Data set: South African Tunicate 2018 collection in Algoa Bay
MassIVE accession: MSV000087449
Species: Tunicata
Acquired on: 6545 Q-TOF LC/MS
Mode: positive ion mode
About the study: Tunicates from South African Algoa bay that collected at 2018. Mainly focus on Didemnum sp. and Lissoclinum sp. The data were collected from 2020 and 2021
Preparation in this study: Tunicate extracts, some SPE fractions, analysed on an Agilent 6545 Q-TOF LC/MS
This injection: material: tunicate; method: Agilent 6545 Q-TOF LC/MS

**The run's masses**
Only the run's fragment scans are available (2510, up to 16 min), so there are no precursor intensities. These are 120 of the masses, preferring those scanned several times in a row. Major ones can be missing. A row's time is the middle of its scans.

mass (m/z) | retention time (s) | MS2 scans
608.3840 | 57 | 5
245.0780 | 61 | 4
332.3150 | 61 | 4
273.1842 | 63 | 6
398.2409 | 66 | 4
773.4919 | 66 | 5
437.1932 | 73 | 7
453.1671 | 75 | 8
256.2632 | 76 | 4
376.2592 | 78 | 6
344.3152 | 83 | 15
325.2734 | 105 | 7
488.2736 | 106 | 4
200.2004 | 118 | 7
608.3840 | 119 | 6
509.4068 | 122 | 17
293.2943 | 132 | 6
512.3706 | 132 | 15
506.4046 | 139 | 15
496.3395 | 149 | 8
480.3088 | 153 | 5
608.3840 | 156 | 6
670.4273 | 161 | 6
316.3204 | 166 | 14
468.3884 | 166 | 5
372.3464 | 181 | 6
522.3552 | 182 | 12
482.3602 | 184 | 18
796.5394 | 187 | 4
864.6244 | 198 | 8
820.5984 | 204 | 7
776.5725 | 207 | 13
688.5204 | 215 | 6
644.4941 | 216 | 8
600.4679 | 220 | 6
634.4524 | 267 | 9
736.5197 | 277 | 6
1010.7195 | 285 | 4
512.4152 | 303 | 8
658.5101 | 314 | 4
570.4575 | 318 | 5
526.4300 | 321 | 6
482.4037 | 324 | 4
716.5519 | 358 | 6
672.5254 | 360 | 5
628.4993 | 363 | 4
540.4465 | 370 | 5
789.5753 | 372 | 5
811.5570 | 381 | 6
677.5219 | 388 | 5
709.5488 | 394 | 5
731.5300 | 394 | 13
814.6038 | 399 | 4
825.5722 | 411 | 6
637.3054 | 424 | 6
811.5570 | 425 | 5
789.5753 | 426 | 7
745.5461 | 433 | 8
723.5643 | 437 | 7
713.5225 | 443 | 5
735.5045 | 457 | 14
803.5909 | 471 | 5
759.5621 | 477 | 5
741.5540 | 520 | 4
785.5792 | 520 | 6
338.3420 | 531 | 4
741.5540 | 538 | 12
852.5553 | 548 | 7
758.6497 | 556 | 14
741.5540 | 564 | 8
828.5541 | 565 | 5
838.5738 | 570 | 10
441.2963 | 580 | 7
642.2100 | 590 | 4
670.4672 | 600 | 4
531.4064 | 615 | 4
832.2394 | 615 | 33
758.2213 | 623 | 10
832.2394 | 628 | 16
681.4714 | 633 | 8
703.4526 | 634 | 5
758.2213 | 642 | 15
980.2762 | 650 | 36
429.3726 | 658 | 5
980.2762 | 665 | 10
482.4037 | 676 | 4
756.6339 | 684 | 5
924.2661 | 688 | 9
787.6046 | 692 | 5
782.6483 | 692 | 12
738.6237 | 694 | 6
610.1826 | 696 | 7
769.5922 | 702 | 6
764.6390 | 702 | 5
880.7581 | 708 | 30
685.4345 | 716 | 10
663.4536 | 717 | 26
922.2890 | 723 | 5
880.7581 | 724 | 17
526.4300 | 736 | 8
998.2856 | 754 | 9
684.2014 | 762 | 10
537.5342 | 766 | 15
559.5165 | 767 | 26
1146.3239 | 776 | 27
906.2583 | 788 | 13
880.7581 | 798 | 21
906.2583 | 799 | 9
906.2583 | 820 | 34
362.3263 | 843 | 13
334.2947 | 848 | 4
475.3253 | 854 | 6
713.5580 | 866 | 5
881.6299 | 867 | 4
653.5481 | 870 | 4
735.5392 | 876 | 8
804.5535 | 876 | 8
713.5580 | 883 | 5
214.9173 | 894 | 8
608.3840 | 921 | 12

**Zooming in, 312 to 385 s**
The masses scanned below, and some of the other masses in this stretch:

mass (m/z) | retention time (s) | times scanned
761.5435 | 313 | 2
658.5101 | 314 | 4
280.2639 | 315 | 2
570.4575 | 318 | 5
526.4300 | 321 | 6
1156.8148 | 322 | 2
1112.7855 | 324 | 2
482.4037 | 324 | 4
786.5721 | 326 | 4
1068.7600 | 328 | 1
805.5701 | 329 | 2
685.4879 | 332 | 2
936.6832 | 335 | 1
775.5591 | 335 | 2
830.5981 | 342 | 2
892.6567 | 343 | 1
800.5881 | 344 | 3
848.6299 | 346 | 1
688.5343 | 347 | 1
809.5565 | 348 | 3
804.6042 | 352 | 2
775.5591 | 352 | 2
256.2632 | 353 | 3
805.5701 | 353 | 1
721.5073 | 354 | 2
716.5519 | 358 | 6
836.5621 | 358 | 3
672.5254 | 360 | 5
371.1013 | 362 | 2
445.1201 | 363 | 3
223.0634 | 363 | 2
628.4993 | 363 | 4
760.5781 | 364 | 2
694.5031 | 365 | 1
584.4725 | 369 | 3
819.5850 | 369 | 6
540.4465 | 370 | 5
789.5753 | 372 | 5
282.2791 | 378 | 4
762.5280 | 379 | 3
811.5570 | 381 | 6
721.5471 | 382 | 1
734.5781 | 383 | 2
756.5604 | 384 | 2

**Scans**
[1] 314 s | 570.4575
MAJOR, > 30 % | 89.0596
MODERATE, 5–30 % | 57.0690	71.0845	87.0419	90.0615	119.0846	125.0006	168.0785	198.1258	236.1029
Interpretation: Ion formula probably C29H64NO9+. A better scan would help confirm this.
Annotated peaks: m/z 57.0690 C4H9+; m/z 89.0596 C4H9O2+; m/z 119.0846 C9H11+

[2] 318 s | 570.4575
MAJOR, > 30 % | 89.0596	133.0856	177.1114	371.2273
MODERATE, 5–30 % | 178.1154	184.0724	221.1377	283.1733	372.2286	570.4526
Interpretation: Likely formula C29H60O9 ([M+NH4]+, ion C29H64NO9+). Likely class: Organooxygen compounds.
Annotated peaks: m/z 89.0596 C4H9O2+; m/z 133.0856 C6H13O3+; m/z 177.1114 C8H17O4+; m/z 221.1377 C10H21O5+; m/z 283.1733 C12H27O7+; m/z 371.2273 C16H35O9+; m/z 570.4526 C29H64NO9+ (precursor)
Candidates for C29H60O9 [M+NH4]+, with the chance of each: CCCCCCCCCCCC(C)OCCOCCOCCOCCOCCOCCOCCOCCO, p=0.26; CCCCCCCCCCCCCOCCOCCOCCOCCOCCOCCOCCOCCO, p=0.14; CCCCCCCCCCC(CC)OCCOCCOCCOCCOCCOCCOCCOCCO (in silico), p=0.04; CCCCCCC(CCCCCC)OCCOCCOCCOCCOCCOCCOCCOCCO (in silico), p=0.03; something else, p=0.53

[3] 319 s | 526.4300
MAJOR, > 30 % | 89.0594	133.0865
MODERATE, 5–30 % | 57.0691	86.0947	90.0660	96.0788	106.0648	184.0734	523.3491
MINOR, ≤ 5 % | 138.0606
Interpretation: Tentatively CCCCCCCCCCCCCOCCOCCOCCOCCOCCOCCOCCO or a related isomer (C27H56O8, [M+NH4]+). Likely class: Organooxygen compounds. A better scan would help confirm this.
Annotated peaks: m/z 57.0691 C4H9+

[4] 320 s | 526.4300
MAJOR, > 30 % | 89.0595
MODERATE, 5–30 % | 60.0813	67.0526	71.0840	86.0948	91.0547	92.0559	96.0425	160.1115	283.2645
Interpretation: Likely formula C27H56O8 ([M+NH4]+, ion C27H60NO8+). Likely class: Organooxygen compounds. A better scan would help confirm this.
Annotated peaks: m/z 91.0547 C7H7+; m/z 160.1115 C11H14N+; m/z 283.2645 C18H35O2+
Candidates for C27H56O8 [M+NH4]+, with the chance of each: CCCCCCCCCCCCCOCCOCCOCCOCCOCCOCCOCCO, p=0.17; CCCCCCCCCCCC(C)OCCOCCOCCOCCOCCOCCOCCO (in silico), p=0.09; something else, p=0.74

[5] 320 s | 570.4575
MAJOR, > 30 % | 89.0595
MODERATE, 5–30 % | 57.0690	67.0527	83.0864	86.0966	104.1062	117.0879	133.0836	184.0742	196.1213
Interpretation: Ion formula probably C29H64NO9+.
Annotated peaks: m/z 57.0690 C4H9+; m/z 83.0864 C6H11+; m/z 89.0595 C4H9O2+

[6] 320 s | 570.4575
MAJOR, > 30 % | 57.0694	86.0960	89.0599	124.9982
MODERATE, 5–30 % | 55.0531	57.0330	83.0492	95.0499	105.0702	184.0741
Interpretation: Ion formula probably C29H64NO9+. A better scan would help confirm this.
Annotated peaks: m/z 57.0330 C3H5O+; m/z 57.0694 C4H9+; m/z 83.0492 C5H7O+; m/z 89.0599 C4H9O2+; m/z 95.0499 C6H7O+; m/z 105.0702 C8H9+

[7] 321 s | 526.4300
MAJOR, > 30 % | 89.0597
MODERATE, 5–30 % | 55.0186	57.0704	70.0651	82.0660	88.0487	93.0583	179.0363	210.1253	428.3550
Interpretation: Ion formula probably C27H60NO8+. A better scan would help confirm this.
Annotated peaks: m/z 55.0186 C3H3O+; m/z 57.0704 C4H9+; m/z 210.1253 C12H18O3+•
Candidates for C27H56O8 [M+NH4]+, with the chance of each: CCCCCCCCCCCCCOCCOCCOCCOCCOCCOCCOCCO, p=0.13; CCCCCCCOCCOCCOCCOCCOCCOCCOCCOCCCCCC, p=0.05; CCCCCCCCOCCOCCOCCOCCOCCOCCOCCOCCCCC, p=0.04; something else, p=0.78

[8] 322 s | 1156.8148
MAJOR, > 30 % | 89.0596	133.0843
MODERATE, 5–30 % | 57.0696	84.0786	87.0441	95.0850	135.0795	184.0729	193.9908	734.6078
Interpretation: Low-mass fragments fit 95.0850 C7H11+, 89.0596 C4H9O2+, 87.0441 C4H7O2+, 57.0696 C4H9+.

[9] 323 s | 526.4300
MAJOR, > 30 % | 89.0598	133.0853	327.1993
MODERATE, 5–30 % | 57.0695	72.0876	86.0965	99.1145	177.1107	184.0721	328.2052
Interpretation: Tentatively CCCCCCCCCCCCCOCCOCCOCCOCCOCCOCCOCCO or a related isomer (C27H56O8, [M+NH4]+). A better scan would help confirm this.
Annotated peaks: m/z 57.0695 C4H9+; m/z 327.1993 C14H31O8+
Candidates for C27H56O8 [M+NH4]+, with the chance of each: CCCCCCCCCCCCCOCCOCCOCCOCCOCCOCCOCCO, p=0.25; CCCCCCCOCCOCCOCCOCCOCCOCCOCCOCCCCCC, p=0.07; something else, p=0.68

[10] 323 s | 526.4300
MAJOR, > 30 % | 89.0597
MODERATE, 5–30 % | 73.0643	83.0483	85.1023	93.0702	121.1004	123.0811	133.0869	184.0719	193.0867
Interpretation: Likely formula C27H56O8 ([M+NH4]+, ion C27H60NO8+). Likely class: Organooxygen compounds. A better scan would help confirm this.
Annotated peaks: m/z 73.0643 C4H9O+; m/z 83.0483 C5H7O+; m/z 93.0702 C7H9+; m/z 121.1004 C9H13+; m/z 123.0811 C8H11O+; m/z 193.0867 C11H13O3+
Candidates for C27H56O8 [M+NH4]+, with the chance of each: CCCCCCCCCCCCCOCCOCCOCCOCCOCCOCCOCCO, p=0.17; CCCCCCCCCCCC(C)OCCOCCOCCOCCOCCOCCOCCO (in silico), p=0.09; something else, p=0.74

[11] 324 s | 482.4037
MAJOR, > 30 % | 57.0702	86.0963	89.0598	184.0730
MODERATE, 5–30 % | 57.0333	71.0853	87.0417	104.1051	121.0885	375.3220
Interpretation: Low-mass fragments fit 89.0598 C4H9O2+, 86.0963 C5H12N+, 71.0853 C5H11+, 57.0702 C4H9+, 57.0333 C3H5O+.

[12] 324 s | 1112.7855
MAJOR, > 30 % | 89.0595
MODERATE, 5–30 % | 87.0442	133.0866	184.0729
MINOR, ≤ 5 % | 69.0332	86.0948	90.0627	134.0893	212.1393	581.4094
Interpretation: Tentatively CCCCCCCCCCCCCCOCCOCCOCCOCCOCCOCCOCCOCCOCCOCCOCCOCCOCCOCCOCCOCCOCCOCCOCCOCCO or a related isomer (C54H110O21, [M+NH4]+). Likely class: Organooxygen compounds. A better scan would help confirm this.
Annotated peaks: m/z 87.0442 C4H7O2+; m/z 89.0595 C4H9O2+; m/z 133.0866 C6H13O3+

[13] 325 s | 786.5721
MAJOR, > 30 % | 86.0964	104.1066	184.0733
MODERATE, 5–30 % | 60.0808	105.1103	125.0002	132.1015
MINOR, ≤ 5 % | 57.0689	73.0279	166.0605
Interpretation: Low-mass fragments fit 104.1066 C5H14NO+, 86.0964 C5H12N+, 60.0808 C3H10N+.

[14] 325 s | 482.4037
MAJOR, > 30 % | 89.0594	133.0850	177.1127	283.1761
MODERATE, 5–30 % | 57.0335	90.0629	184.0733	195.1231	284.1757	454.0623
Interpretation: Likely formula C25H52O7 ([M+NH4]+, ion C25H56NO7+). Likely class: Organooxygen compounds. A better scan would help confirm this.
Annotated peaks: m/z 57.0335 C3H5O+; m/z 195.1231 C8H19O5+; m/z 283.1761 C12H27O7+
Candidates for C25H52O7 [M+NH4]+, with the chance of each: CCCCCCCCCCCCCOCCOCCOCCOCCOCCOCCO, p=0.34; something else, p=0.66

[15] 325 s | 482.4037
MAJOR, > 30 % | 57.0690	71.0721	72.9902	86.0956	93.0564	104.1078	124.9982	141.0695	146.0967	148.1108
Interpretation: Ion formula probably C25H56NO7+. A better scan would help confirm this.

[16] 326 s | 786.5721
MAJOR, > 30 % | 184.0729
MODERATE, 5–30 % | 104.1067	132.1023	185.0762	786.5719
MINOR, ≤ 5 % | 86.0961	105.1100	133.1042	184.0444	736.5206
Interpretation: Low-mass fragments fit 132.1023 C6H14NO2+, 104.1067 C5H14NO+.

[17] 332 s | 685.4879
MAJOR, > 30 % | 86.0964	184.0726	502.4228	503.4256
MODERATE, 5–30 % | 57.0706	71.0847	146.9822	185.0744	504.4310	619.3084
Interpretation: Tentatively the lipid SM 30:1;O3 (C35H71N2O7P, [M+Na]+). A better scan would help confirm this.
Annotated peaks: m/z 57.0706 C4H9+; m/z 71.0847 C5H11+; m/z 86.0964 C5H12N+; m/z 146.9822 C2H5NaO4P+

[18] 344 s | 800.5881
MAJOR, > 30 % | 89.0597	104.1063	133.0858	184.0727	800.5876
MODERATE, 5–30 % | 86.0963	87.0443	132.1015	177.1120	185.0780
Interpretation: Low-mass fragments fit 104.1063 C5H14NO+, 89.0597 C4H9O2+, 87.0443 C4H7O2+, 86.0963 C5H12N+.

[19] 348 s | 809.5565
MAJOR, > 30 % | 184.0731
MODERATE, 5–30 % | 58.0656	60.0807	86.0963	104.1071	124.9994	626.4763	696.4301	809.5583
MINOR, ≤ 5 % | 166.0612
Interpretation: Low-mass fragments fit 104.1071 C5H14NO+, 86.0963 C5H12N+, 60.0807 C3H10N+, 58.0656 C3H8N+.

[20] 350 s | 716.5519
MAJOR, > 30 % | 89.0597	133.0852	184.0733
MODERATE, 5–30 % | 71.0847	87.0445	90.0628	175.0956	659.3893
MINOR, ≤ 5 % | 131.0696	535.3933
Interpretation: Low-mass fragments fit 89.0597 C4H9O2+, 87.0445 C4H7O2+, 71.0847 C5H11+.

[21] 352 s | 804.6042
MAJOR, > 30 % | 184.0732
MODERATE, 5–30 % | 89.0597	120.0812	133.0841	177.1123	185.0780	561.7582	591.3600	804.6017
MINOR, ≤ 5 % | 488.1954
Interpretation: Low-mass fragments fit 120.0812 C8H10N+, 89.0597 C4H9O2+.

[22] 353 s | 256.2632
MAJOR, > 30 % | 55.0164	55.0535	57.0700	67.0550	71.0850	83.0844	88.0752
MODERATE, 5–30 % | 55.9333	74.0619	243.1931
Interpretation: Likely formula C16H33NO ([M+H]+, ion C16H34NO+).
Annotated peaks: m/z 55.0535 C4H7+; m/z 57.0700 C4H9+; m/z 67.0550 C5H7+; m/z 71.0850 C5H11+; m/z 88.0752 C4H10NO+

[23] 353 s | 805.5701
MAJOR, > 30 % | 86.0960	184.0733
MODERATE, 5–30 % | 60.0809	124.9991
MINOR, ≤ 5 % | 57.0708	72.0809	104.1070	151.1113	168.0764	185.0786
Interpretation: Low-mass fragments fit 86.0960 C5H12N+, 60.0809 C3H10N+.

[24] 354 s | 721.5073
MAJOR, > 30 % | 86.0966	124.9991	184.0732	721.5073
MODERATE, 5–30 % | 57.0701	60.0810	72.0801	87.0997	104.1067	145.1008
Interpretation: Low-mass fragments fit 145.1008 C11H13+, 104.1067 C5H14NO+, 86.0966 C5H12N+, 72.0801 C4H10N+, 60.0810 C3H10N+, 57.0701 C4H9+.

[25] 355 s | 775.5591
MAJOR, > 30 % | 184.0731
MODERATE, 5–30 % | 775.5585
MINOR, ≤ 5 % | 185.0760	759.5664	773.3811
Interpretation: Ion formula probably C41H80N2O9P+.

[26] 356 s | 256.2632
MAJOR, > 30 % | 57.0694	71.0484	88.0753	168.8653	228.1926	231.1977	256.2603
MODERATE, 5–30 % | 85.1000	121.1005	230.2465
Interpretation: Low-mass fragments fit 88.0753 C4H10NO+, 57.0694 C4H9+.

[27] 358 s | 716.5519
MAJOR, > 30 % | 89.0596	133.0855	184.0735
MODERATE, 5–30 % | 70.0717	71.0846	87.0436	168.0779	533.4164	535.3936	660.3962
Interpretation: Low-mass fragments fit 89.0596 C4H9O2+, 87.0436 C4H7O2+, 71.0846 C5H11+.

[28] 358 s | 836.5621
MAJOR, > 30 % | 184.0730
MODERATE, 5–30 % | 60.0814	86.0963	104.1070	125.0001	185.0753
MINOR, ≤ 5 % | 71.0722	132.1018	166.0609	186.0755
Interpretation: Low-mass fragments fit 104.1070 C5H14NO+, 86.0963 C5H12N+, 60.0814 C3H10N+.

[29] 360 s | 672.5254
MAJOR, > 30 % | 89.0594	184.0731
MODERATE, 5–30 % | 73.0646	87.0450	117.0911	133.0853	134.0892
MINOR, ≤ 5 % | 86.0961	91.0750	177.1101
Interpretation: Low-mass fragments fit 117.0911 C6H13O2+, 89.0594 C4H9O2+.

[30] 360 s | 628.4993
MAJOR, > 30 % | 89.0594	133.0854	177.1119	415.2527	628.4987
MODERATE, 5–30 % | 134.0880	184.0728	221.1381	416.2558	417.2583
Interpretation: Likely formula C32H66O10 ([M+NH4]+, ion C32H70NO10+). Likely class: Organooxygen compounds.
Annotated peaks: m/z 89.0594 C4H9O2+; m/z 133.0854 C6H13O3+; m/z 177.1119 C8H17O4+; m/z 221.1381 C10H21O5+; m/z 415.2527 C18H39O10+; m/z 628.4987 C32H70NO10+ (precursor)
Candidates for C32H66O10 [M+NH4]+, with the chance of each: CCCCCCCCCCCCCCOCCOCCOCCOCCOCCOCCOCCOCCOCCO, p=0.29; CCCCCCCCCCCCC(C)OCCOCCOCCOCCOCCOCCOCCOCCOCCO (in silico), p=0.04; something else, p=0.67

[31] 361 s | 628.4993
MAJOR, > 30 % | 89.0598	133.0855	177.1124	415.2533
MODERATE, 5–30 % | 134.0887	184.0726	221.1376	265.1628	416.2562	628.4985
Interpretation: Likely formula C32H66O10 ([M+NH4]+, ion C32H70NO10+). Likely class: Organooxygen compounds.
Annotated peaks: m/z 89.0598 C4H9O2+; m/z 133.0855 C6H13O3+; m/z 177.1124 C8H17O4+; m/z 221.1376 C10H21O5+; m/z 415.2533 C18H39O10+; m/z 628.4985 C32H70NO10+ (precursor)
Candidates for C32H66O10 [M+NH4]+, with the chance of each: CCCCCCCCCCCCCCOCCOCCOCCOCCOCCOCCOCCOCCOCCO, p=0.29; CCCCCCCCCCCCC(C)OCCOCCOCCOCCOCCOCCOCCOCCOCCO (in silico), p=0.04; something else, p=0.67

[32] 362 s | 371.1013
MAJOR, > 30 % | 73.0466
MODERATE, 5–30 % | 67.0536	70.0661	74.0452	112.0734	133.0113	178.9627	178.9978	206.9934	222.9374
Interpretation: Likely siloxane background ion.

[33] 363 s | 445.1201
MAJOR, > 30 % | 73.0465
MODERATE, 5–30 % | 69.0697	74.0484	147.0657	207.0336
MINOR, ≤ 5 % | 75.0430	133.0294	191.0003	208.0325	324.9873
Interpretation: Likely siloxane background ion.

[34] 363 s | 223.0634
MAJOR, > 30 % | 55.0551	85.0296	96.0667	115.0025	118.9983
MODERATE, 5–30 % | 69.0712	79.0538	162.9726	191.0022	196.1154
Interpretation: Low-mass fragments fit 79.0538 C6H7+, 55.0551 C4H7+.

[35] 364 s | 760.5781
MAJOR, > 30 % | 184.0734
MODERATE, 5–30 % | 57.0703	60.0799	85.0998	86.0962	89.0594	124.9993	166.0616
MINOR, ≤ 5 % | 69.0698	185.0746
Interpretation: Low-mass fragments fit 89.0594 C4H9O2+, 86.0962 C5H12N+, 60.0799 C3H10N+, 57.0703 C4H9+.

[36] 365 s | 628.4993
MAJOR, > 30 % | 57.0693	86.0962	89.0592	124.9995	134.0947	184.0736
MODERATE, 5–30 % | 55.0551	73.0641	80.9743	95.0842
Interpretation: Low-mass fragments fit 89.0592 C4H9O2+, 86.0962 C5H12N+, 57.0693 C4H9+, 55.0551 C4H7+.

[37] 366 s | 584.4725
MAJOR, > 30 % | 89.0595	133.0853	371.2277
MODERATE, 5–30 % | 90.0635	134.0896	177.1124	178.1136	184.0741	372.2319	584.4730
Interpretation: Tentatively CCCCCCCCCCCCCCOCCOCCOCCOCCOCCOCCOCCOCCO or a related isomer (C30H62O9, [M+NH4]+). Likely class: Organooxygen compounds.
Annotated peaks: m/z 89.0595 C4H9O2+; m/z 133.0853 C6H13O3+; m/z 177.1124 C8H17O4+; m/z 371.2277 C16H35O9+; m/z 584.4730 C30H66NO9+ (precursor)

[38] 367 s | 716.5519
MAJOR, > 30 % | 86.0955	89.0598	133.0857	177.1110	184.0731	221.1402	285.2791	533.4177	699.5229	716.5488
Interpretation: Losses from the precursor: NH3 to 699.5229. Low-mass fragments fit 89.0598 C4H9O2+, 86.0955 C5H12N+.

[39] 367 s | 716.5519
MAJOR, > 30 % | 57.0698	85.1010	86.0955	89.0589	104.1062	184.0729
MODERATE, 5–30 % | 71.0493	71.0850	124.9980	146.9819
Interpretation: Low-mass fragments fit 104.1062 C5H14NO+, 89.0589 C4H9O2+, 86.0955 C5H12N+, 85.1010 C6H13+, 71.0850 C5H11+, 71.0493 C4H7O+, 57.0698 C4H9+.

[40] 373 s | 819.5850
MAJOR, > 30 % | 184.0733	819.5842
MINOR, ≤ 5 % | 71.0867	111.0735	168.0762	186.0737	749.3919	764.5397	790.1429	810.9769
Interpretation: Ion formula probably C43H84N2O10P+.

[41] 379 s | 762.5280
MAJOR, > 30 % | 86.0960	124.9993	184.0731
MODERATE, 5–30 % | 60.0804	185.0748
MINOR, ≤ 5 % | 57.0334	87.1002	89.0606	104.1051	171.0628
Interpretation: Likely formula C40H76NO10P ([M+H]+, ion C40H77NO10P+). Likely class: Glycerophospholipids.
Annotated peaks: m/z 60.0804 C3H10N+; m/z 86.0960 C5H12N+; m/z 124.9993 C2H6O4P+

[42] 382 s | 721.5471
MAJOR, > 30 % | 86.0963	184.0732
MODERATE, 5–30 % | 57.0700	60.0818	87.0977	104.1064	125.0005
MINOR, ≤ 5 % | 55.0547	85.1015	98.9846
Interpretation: Low-mass fragments fit 104.1064 C5H14NO+, 86.0963 C5H12N+, 57.0700 C4H9+. Ranked ion formulas (unconfirmed): C38H78N2O8P+, score 0.11.

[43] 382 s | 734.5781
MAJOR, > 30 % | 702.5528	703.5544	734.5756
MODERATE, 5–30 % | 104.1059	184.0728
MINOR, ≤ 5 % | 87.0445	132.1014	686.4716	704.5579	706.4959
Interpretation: Losses from the precursor: CH4O to 702.5528. Low-mass fragments fit 87.0445 C4H7O2+.

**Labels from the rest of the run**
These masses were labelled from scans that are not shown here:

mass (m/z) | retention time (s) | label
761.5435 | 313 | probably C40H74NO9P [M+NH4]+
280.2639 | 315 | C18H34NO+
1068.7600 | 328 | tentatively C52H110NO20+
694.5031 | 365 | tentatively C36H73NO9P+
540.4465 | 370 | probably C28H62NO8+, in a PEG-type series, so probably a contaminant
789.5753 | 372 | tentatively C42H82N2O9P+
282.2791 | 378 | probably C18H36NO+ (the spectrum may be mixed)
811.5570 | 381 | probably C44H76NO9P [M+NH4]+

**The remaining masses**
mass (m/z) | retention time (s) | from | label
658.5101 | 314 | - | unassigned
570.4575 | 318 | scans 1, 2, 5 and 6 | probably C29H60O9 [M+NH4]+
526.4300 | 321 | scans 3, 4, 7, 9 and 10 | tentatively CCCCCCCCCCCCCOCCOCCOCCOCCOCCOCCOCCO or an isomer, C27H56O8 [M+NH4]+, usually a lab contaminant
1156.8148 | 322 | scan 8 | unassigned
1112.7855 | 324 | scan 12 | tentatively CCCCCCCCCCCCCCOCCOCCOCCOCCOCCOCCOCCOCCOCCOCCOCCOCCOCCOCCOCCOCCOCCOCCOCCOCCO or an isomer, C54H110O21 [M+NH4]+, usually a lab contaminant
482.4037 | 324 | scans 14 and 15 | probably C25H52O7 [M+NH4]+
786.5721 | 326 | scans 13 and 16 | unassigned
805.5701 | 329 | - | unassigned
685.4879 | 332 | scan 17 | tentatively SM 30:1;O3, C35H71N2O7P [M+Na]+
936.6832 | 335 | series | probably an ethoxylated polymer, one of a series with steps of C2H4O
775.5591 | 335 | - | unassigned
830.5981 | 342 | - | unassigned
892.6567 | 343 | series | probably an ethoxylated polymer, one of a series with steps of C2H4O
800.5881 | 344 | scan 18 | unassigned
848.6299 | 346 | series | probably an ethoxylated polymer, one of a series with steps of C2H4O
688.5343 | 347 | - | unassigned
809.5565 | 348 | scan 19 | unassigned
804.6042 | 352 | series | probably an ethoxylated polymer, one of a series with steps of C2H4O
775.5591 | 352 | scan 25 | tentatively C41H80N2O9P+
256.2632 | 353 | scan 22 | probably C16H33NO [M+H]+
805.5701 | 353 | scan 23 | unassigned
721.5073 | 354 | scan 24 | unassigned
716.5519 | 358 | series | probably an ethoxylated polymer, one of a series with steps of C2H4O
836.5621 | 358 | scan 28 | unassigned
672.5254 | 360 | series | probably an ethoxylated polymer, one of a series with steps of C2H4O
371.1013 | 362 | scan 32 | probably a siloxane background ion
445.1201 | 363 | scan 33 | probably a siloxane background ion
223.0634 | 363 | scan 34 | unassigned
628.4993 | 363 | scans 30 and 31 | probably C32H66O10 [M+NH4]+, in a PEG-type series, so probably a contaminant
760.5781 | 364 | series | probably an ethoxylated polymer, one of a series with steps of C2H4O
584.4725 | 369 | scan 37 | tentatively CCCCCCCCCCCCCCOCCOCCOCCOCCOCCOCCOCCOCCO or an isomer, C30H62O9 [M+NH4]+, usually a lab contaminant
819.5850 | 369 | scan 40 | tentatively C43H84N2O10P+
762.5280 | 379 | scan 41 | probably C40H76NO10P [M+H]+
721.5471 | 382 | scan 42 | unassigned
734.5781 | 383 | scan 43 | unassigned
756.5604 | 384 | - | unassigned